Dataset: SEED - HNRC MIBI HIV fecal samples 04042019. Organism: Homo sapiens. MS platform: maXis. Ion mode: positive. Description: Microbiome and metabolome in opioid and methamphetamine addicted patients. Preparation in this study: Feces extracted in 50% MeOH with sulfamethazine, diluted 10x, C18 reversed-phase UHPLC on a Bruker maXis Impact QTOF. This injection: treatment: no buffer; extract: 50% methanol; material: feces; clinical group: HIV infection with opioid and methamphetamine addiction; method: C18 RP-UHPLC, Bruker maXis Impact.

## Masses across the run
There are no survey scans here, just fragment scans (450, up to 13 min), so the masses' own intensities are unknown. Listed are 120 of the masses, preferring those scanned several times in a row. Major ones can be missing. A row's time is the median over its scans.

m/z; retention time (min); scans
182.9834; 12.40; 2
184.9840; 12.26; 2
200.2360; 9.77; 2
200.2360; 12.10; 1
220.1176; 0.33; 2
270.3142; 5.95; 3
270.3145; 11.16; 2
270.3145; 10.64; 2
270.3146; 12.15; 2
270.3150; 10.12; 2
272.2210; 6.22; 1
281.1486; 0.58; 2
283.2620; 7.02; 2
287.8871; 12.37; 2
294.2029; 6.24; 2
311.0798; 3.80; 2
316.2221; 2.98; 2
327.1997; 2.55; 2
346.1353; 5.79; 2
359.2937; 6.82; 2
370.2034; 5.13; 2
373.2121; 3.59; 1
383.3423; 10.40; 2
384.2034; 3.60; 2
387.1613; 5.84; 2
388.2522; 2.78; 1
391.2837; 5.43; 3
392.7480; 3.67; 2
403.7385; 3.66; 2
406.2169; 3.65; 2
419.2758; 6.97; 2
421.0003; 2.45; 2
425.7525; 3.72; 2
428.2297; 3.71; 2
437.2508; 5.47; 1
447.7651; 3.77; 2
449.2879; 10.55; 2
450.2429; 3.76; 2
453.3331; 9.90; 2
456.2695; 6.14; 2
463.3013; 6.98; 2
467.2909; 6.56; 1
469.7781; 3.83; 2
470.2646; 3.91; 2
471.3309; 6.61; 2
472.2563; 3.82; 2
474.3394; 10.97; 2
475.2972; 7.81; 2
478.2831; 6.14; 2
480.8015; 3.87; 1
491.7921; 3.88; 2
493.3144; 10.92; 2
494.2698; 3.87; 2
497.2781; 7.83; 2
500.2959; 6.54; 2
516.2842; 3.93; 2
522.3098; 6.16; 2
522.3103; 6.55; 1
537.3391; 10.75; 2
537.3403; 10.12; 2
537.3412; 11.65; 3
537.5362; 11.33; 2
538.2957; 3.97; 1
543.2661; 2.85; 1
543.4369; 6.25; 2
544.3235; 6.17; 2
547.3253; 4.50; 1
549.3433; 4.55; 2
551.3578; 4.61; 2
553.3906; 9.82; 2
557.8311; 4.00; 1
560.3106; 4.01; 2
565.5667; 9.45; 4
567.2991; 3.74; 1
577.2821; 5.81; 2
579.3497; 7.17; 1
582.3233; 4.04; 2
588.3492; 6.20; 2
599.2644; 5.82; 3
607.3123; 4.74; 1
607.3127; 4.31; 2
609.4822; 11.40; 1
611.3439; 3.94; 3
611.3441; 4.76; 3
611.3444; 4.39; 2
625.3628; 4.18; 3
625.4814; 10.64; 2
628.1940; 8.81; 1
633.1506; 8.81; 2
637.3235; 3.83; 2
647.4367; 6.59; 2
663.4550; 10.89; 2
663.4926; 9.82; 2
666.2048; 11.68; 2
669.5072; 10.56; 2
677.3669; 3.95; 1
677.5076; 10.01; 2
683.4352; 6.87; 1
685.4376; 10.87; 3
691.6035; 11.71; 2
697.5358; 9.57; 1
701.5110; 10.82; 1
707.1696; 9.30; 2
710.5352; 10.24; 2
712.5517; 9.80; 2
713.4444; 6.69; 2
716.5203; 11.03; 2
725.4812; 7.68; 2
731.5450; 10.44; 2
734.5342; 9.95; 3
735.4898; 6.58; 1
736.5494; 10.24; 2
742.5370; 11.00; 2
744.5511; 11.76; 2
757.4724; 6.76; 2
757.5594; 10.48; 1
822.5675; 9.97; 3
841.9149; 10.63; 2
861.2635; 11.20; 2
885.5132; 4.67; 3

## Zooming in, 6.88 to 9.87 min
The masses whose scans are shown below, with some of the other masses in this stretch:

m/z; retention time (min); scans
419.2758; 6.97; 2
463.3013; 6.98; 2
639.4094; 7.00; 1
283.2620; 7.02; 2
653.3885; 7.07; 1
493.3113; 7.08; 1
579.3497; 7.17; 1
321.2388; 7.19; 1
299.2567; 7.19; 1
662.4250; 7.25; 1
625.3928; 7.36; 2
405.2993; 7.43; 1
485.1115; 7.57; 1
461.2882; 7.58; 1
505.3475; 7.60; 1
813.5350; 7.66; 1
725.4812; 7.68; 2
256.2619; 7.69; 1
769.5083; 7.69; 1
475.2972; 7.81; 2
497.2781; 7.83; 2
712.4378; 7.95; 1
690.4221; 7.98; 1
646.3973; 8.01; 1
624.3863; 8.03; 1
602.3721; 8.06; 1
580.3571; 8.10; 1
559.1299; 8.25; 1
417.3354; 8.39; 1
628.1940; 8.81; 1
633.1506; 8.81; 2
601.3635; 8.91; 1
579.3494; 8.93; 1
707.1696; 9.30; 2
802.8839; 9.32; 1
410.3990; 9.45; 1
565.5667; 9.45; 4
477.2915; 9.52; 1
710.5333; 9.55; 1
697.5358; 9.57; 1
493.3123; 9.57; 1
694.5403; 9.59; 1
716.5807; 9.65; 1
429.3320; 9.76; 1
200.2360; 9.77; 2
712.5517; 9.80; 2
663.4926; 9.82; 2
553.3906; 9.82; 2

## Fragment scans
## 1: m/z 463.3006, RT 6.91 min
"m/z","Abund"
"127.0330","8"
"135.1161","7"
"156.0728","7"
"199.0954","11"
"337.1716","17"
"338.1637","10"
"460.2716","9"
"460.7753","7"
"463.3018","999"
Best ion formula, uncertain: C25H44NaO6+. A better scan would help confirm this.

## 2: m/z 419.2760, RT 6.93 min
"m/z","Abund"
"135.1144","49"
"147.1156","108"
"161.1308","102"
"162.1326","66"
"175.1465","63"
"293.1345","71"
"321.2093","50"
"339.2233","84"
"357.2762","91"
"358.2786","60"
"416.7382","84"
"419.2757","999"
Best ion formula, uncertain: C23H40NaO5+. A better scan would help confirm this.
Peak formulas, by exact mass:
- 419.2757 C23H40NaO5+ precursor
- 293.1345 C14H22NaO5+ (C9H18 lost)
- 175.1465 C13H19+
- 161.1308 C12H17+
- 147.1156 C11H15+
- 135.1144 C10H15+

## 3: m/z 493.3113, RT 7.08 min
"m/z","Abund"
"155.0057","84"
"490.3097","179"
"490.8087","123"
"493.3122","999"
Best ion formula, uncertain: C26H46NaO7+. A better scan would help confirm this.

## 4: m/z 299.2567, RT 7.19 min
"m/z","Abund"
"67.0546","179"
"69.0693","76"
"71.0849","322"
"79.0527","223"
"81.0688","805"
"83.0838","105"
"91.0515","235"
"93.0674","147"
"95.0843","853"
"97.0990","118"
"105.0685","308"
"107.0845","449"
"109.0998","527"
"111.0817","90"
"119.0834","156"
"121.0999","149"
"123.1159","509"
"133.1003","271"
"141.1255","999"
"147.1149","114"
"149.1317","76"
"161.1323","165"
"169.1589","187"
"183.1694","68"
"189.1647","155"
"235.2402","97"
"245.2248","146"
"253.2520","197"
[M+H]+ of C18H34O3; best candidate, uncertain: 10-Oxooctadecanoic acid, CCCCCCCCC(=O)CCCCCCCCC(=O)O. Class: Fatty Acyls.
Structure candidates for C18H34O3 [M+H]+, most likely first:
- 10-Oxooctadecanoic acid, CCCCCCCCC(=O)CCCCCCCCC(=O)O: 65%
- other: 35%
Peak formulas, by exact mass:
- 253.2520 C17H33O+ (CH2O2 lost)
- 245.2248 C18H29+ (3 H2O lost)
- 235.2402 C17H31+ (CH2O2 + H2O lost)
- 149.1317 C11H17+
- 147.1149 C11H15+
- 141.1255 C9H17O+ (C9H18O2 lost)
- 133.1003 C10H13+
- 123.1159 C9H15+ (C9H20O3 lost)
- 121.0999 C9H13+
- 119.0834 C9H11+
- 109.0998 C8H13+ (C10H22O3 lost)
- 107.0845 C8H11+
- 105.0685 C8H9+
- 97.0990 C7H13+
- 95.0843 C7H11+
- 83.0838 C6H11+
- 81.0688 C6H9+
- 79.0527 C6H7+
- 71.0849 C5H11+
- 69.0693 C5H9+
- 67.0546 C5H7+

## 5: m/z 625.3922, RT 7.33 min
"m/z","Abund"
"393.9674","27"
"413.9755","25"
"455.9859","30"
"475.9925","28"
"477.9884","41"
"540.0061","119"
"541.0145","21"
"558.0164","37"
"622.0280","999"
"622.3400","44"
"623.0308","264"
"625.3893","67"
Composition C32H58NaO10+; not identified further. Another ion of the same compound would help confirm this. Much of the strong signal is not assigned to this ion.

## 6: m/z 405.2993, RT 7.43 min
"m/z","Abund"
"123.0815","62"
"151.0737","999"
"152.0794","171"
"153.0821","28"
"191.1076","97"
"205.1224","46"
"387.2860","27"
Composition C25H41O4+; not identified further. A better scan would help confirm this.
Structure candidates for C25H40O4 [M+H]+, most likely first:
- 11'-Carboxy-gamma-chromanol, Cc1c(O)cc2c(c1C)OC(C)(CCCC(C)CCCC(C)CCC(=O)O)CC2: 17%
- other: 83%
Peak formulas, by exact mass:
- 151.0737 C9H11O2+

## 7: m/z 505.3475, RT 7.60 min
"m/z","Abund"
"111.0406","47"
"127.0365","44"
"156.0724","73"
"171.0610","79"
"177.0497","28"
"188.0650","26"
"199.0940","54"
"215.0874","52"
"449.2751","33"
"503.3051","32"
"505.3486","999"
C28H50NaO6+; most likely C28H50O6 as [M+Na]+. No structure assigned.
Peak formulas, by exact mass:
- 505.3486 C28H50NaO6+ precursor
- 215.0874 C8H16NaO5+
- 199.0940 C10H15O4+
- 177.0497 C8H10NaO3+
- 171.0610 C6H12NaO4+
- 111.0406 C4H8NaO2+

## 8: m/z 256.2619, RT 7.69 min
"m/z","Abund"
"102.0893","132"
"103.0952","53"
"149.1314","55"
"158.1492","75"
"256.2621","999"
Best ion formula, uncertain: C16H34NO+.

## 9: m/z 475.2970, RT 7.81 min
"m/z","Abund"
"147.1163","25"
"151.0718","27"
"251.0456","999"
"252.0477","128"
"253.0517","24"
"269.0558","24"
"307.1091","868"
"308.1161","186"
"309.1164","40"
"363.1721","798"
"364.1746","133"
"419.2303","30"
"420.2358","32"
C28H44O4P+; most likely C28H43O4P as [M+H]+. No structure assigned.

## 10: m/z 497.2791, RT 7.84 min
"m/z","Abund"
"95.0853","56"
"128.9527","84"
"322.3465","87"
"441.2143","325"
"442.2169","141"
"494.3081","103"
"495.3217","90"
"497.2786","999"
Comes out with scan 9, and together they fit one molecule, C28H43O4P, as [M+H]+ there and [M+Na]+ here. From this scan alone: Best ion formula, uncertain: C32H37N2O3+. A better scan would help confirm this.

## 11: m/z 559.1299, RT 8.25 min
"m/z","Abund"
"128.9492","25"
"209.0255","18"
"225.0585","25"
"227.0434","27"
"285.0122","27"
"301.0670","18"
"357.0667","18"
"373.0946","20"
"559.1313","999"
Reads as siloxane background ion. A better scan would help confirm this.

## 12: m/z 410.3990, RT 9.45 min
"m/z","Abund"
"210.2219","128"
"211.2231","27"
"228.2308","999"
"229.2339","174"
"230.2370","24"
Composition C26H52NO2+; not identified further. Class: Fatty Acyls. A better scan would help confirm this.
Peak formulas, by exact mass:
- 228.2308 C14H30NO+ (C12H22O lost)

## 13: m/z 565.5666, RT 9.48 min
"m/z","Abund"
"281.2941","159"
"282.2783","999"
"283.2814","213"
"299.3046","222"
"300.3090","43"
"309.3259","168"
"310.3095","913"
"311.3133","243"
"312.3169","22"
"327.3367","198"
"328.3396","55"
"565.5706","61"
Likely N-[2-(hexadecanoylamino)ethyl]octadecanamide, CCCCCCCCCCCCCCCCCC(=O)NCCNC(=O)CCCCCCCCCCCCCCC or a close isomer (C36H72N2O2, [M+H]+). Class: Fatty Acyls.
Peak formulas, by exact mass:
- 310.3095 C20H40NO+
- 299.3046 C18H39N2O+
- 282.2783 C18H36NO+
- 281.2941 C18H37N2+

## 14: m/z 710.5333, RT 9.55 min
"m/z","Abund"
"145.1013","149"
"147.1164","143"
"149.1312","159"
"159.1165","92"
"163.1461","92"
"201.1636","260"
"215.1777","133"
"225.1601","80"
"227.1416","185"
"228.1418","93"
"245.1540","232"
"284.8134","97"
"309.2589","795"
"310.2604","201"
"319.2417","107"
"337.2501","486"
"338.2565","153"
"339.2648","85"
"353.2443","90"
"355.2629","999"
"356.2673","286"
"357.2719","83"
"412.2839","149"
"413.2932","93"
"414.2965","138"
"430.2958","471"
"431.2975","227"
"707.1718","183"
Best ion formula, uncertain: C44H72NO6+. Another ion of the same compound would help confirm this.

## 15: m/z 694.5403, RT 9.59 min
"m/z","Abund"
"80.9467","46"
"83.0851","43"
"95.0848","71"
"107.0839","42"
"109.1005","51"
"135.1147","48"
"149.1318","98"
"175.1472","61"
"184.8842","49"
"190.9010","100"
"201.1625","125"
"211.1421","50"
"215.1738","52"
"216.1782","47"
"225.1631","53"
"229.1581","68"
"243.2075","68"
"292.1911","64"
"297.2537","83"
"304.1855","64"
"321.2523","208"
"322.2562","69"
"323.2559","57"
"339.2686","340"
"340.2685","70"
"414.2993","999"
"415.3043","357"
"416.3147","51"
Low-mass fragments fit 149.1318 C11H17+, 109.1005 C8H13+, 95.0848 C7H11+. Formula: undetermined. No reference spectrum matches.

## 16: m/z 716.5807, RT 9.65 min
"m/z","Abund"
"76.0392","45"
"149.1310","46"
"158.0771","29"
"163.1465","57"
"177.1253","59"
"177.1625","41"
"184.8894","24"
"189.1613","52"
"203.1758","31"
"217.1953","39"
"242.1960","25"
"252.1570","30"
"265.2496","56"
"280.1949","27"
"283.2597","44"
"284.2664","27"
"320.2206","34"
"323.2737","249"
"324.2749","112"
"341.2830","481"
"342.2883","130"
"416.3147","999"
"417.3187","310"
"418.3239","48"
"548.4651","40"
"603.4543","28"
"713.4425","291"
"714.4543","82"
Best ion formula, uncertain: C44H78NO6+.
Structure candidates for C44H77NO6 [M+H]+, most likely first:
- CCCCCCC(O)CCCCCCCCCCC(=O)OC1CCC2(C)C(CCC3C2CCC2(C)C(C(C)CCC(=O)NCC(=O)O)CCC32)C1 (in silico): 18%
- other: 82%
Peak formulas, by exact mass:
- 416.3147 C26H42NO3+
- 341.2830 C24H37O+
- 283.2597 C18H35O2+
- 265.2496 C18H33O+
- 189.1613 C14H21+
- 177.1625 C13H21+
- 177.1253 C12H17O+
- 163.1465 C12H19+
- 149.1310 C11H17+
- 76.0392 C2H6NO2+

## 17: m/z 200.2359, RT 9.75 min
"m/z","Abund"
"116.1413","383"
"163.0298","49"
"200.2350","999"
Best ion formula, uncertain: C13H30N+. Class: Organonitrogen compounds.
Peak formulas, by exact mass:
- 200.2350 C13H30N+ precursor
- 116.1413 C7H18N+ (C6H12 lost)

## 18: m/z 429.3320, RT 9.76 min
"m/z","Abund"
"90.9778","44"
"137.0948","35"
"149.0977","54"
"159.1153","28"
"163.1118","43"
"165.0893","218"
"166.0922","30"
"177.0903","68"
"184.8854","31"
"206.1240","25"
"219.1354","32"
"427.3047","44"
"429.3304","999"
Low-mass fragments fit 159.1153 C12H15+. Candidate ion formulas, none certain: C23H45N2O5+, score 0.14. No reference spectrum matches.

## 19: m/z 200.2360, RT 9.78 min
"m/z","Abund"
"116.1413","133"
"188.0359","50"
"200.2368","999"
Composition C13H30N+; not identified further. Class: Organonitrogen compounds.
Peak formulas, by exact mass:
- 200.2368 C13H30N+ precursor
- 116.1413 C7H18N+ (C6H12 lost)

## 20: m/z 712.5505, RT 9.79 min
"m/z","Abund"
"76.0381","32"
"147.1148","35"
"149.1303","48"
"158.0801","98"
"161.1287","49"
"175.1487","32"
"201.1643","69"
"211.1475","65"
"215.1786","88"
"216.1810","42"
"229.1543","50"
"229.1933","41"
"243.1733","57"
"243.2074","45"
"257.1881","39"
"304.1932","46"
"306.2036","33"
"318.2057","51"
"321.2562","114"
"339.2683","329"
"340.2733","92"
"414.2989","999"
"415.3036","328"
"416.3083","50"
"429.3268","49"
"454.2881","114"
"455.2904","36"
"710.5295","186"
[M+H]+ of C44H73NO6; a weak lead is CCCCCC=CCC=CCCCCCCCC(=O)OC1CCC2(C)C(CCC3C2CC(O)C2(C)C(C(C)CCC(=O)NCC(=O)O)CCC32)C1 or something close to it. Class: Steroids and steroid derivatives. A better scan would help confirm this.
Peak formulas, by exact mass:
- 454.2881 C28H40NO4+
- 414.2989 C26H40NO3+
- 321.2562 C24H33+
- 243.2074 C18H27+
- 243.1733 C17H23O+
- 229.1933 C17H25+
- 215.1786 C16H23+
- 211.1475 C16H19+
- 158.0801 C7H12NO3+
- 149.1303 C11H17+

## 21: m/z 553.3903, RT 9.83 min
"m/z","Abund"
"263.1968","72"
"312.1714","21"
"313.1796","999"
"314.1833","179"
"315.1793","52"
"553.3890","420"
C30H58NaO5S+; most likely C30H58O5S as [M+Na]+. No structure assigned.
Structure candidates for C30H58O5S [M+Na]+, most likely first:
- Didodecyl 3,3'-sulphinylbispropionate, CCCCCCCCCCCCOC(=O)CC[S+]([O-])CCC(=O)OCCCCCCCCCCCC: 37%
- other: 63%

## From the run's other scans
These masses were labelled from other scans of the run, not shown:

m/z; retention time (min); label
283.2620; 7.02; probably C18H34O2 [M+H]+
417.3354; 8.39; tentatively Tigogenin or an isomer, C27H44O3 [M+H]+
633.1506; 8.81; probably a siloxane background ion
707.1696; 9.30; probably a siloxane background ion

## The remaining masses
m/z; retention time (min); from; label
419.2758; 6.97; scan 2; tentatively C23H40NaO5+
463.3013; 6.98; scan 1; tentatively C25H44NaO6+
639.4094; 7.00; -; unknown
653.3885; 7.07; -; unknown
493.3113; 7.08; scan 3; tentatively C26H46NaO7+
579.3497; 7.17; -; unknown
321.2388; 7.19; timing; probably [M+Na]+ of the molecule that gives 299.2567 (tentatively 10-Oxooctadecanoic acid)
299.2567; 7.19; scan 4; tentatively 10-Oxooctadecanoic acid, C18H34O3 [M+H]+
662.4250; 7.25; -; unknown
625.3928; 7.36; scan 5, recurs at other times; probably C32H58NaO10+ (the spectrum may be mixed) (perhaps background, or a peak's tail)
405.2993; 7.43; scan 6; probably C25H41O4+
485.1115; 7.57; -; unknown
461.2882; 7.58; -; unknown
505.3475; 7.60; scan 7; probably C28H50O6 [M+Na]+
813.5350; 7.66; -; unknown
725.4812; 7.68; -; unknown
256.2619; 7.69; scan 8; tentatively C16H34NO+
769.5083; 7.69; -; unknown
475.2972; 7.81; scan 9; probably C28H43O4P [M+H]+
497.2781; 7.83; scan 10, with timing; tentatively C32H37N2O3+, though it may just be [M+Na]+ of the molecule that gives 475.2972 (C28H43O4P)
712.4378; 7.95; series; likely a PEG-type polymer or detergent, one of a series with steps of C2H4O
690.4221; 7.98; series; likely a PEG-type polymer or detergent, one of a series with steps of C2H4O
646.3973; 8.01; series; likely a PEG-type polymer or detergent, one of a series with steps of C2H4O
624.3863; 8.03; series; likely a PEG-type polymer or detergent, one of a series with steps of C2H4O
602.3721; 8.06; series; likely a PEG-type polymer or detergent, one of a series with steps of C2H4O
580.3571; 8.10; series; likely a PEG-type polymer or detergent, one of a series with steps of C2H4O
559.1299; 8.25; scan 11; probably a siloxane background ion
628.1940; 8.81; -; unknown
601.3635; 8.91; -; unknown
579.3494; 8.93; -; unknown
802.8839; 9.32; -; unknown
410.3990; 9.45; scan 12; probably C26H52NO2+
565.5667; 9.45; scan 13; likely N-[2-(hexadecanoylamino)ethyl]octadecanamide or an isomer, C36H72N2O2 [M+H]+, usually a lab contaminant
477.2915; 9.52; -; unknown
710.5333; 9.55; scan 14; tentatively C44H72NO6+
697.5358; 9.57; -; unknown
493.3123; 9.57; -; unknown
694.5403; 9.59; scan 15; unknown
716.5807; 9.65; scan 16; tentatively C44H78NO6+
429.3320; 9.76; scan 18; unknown
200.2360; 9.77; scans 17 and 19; tentatively C13H30N+
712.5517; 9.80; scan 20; tentatively CCCCCC=CCC=CCCCCCCCC(=O)OC1CCC2(C)C(CCC3C2CC(O)C2(C)C(C(C)CCC(=O)NCC(=O)O)CCC32)C1 or an isomer, C44H73NO6 [M+H]+
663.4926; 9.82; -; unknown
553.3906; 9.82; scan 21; probably C30H58O5S [M+Na]+

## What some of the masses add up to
- At 7.19 min, 2 masses probably come from one molecule, tentatively 10-Oxooctadecanoic acid (C18H34O3): 299.2567 [M+H]+ and 321.2388 [M+Na]+.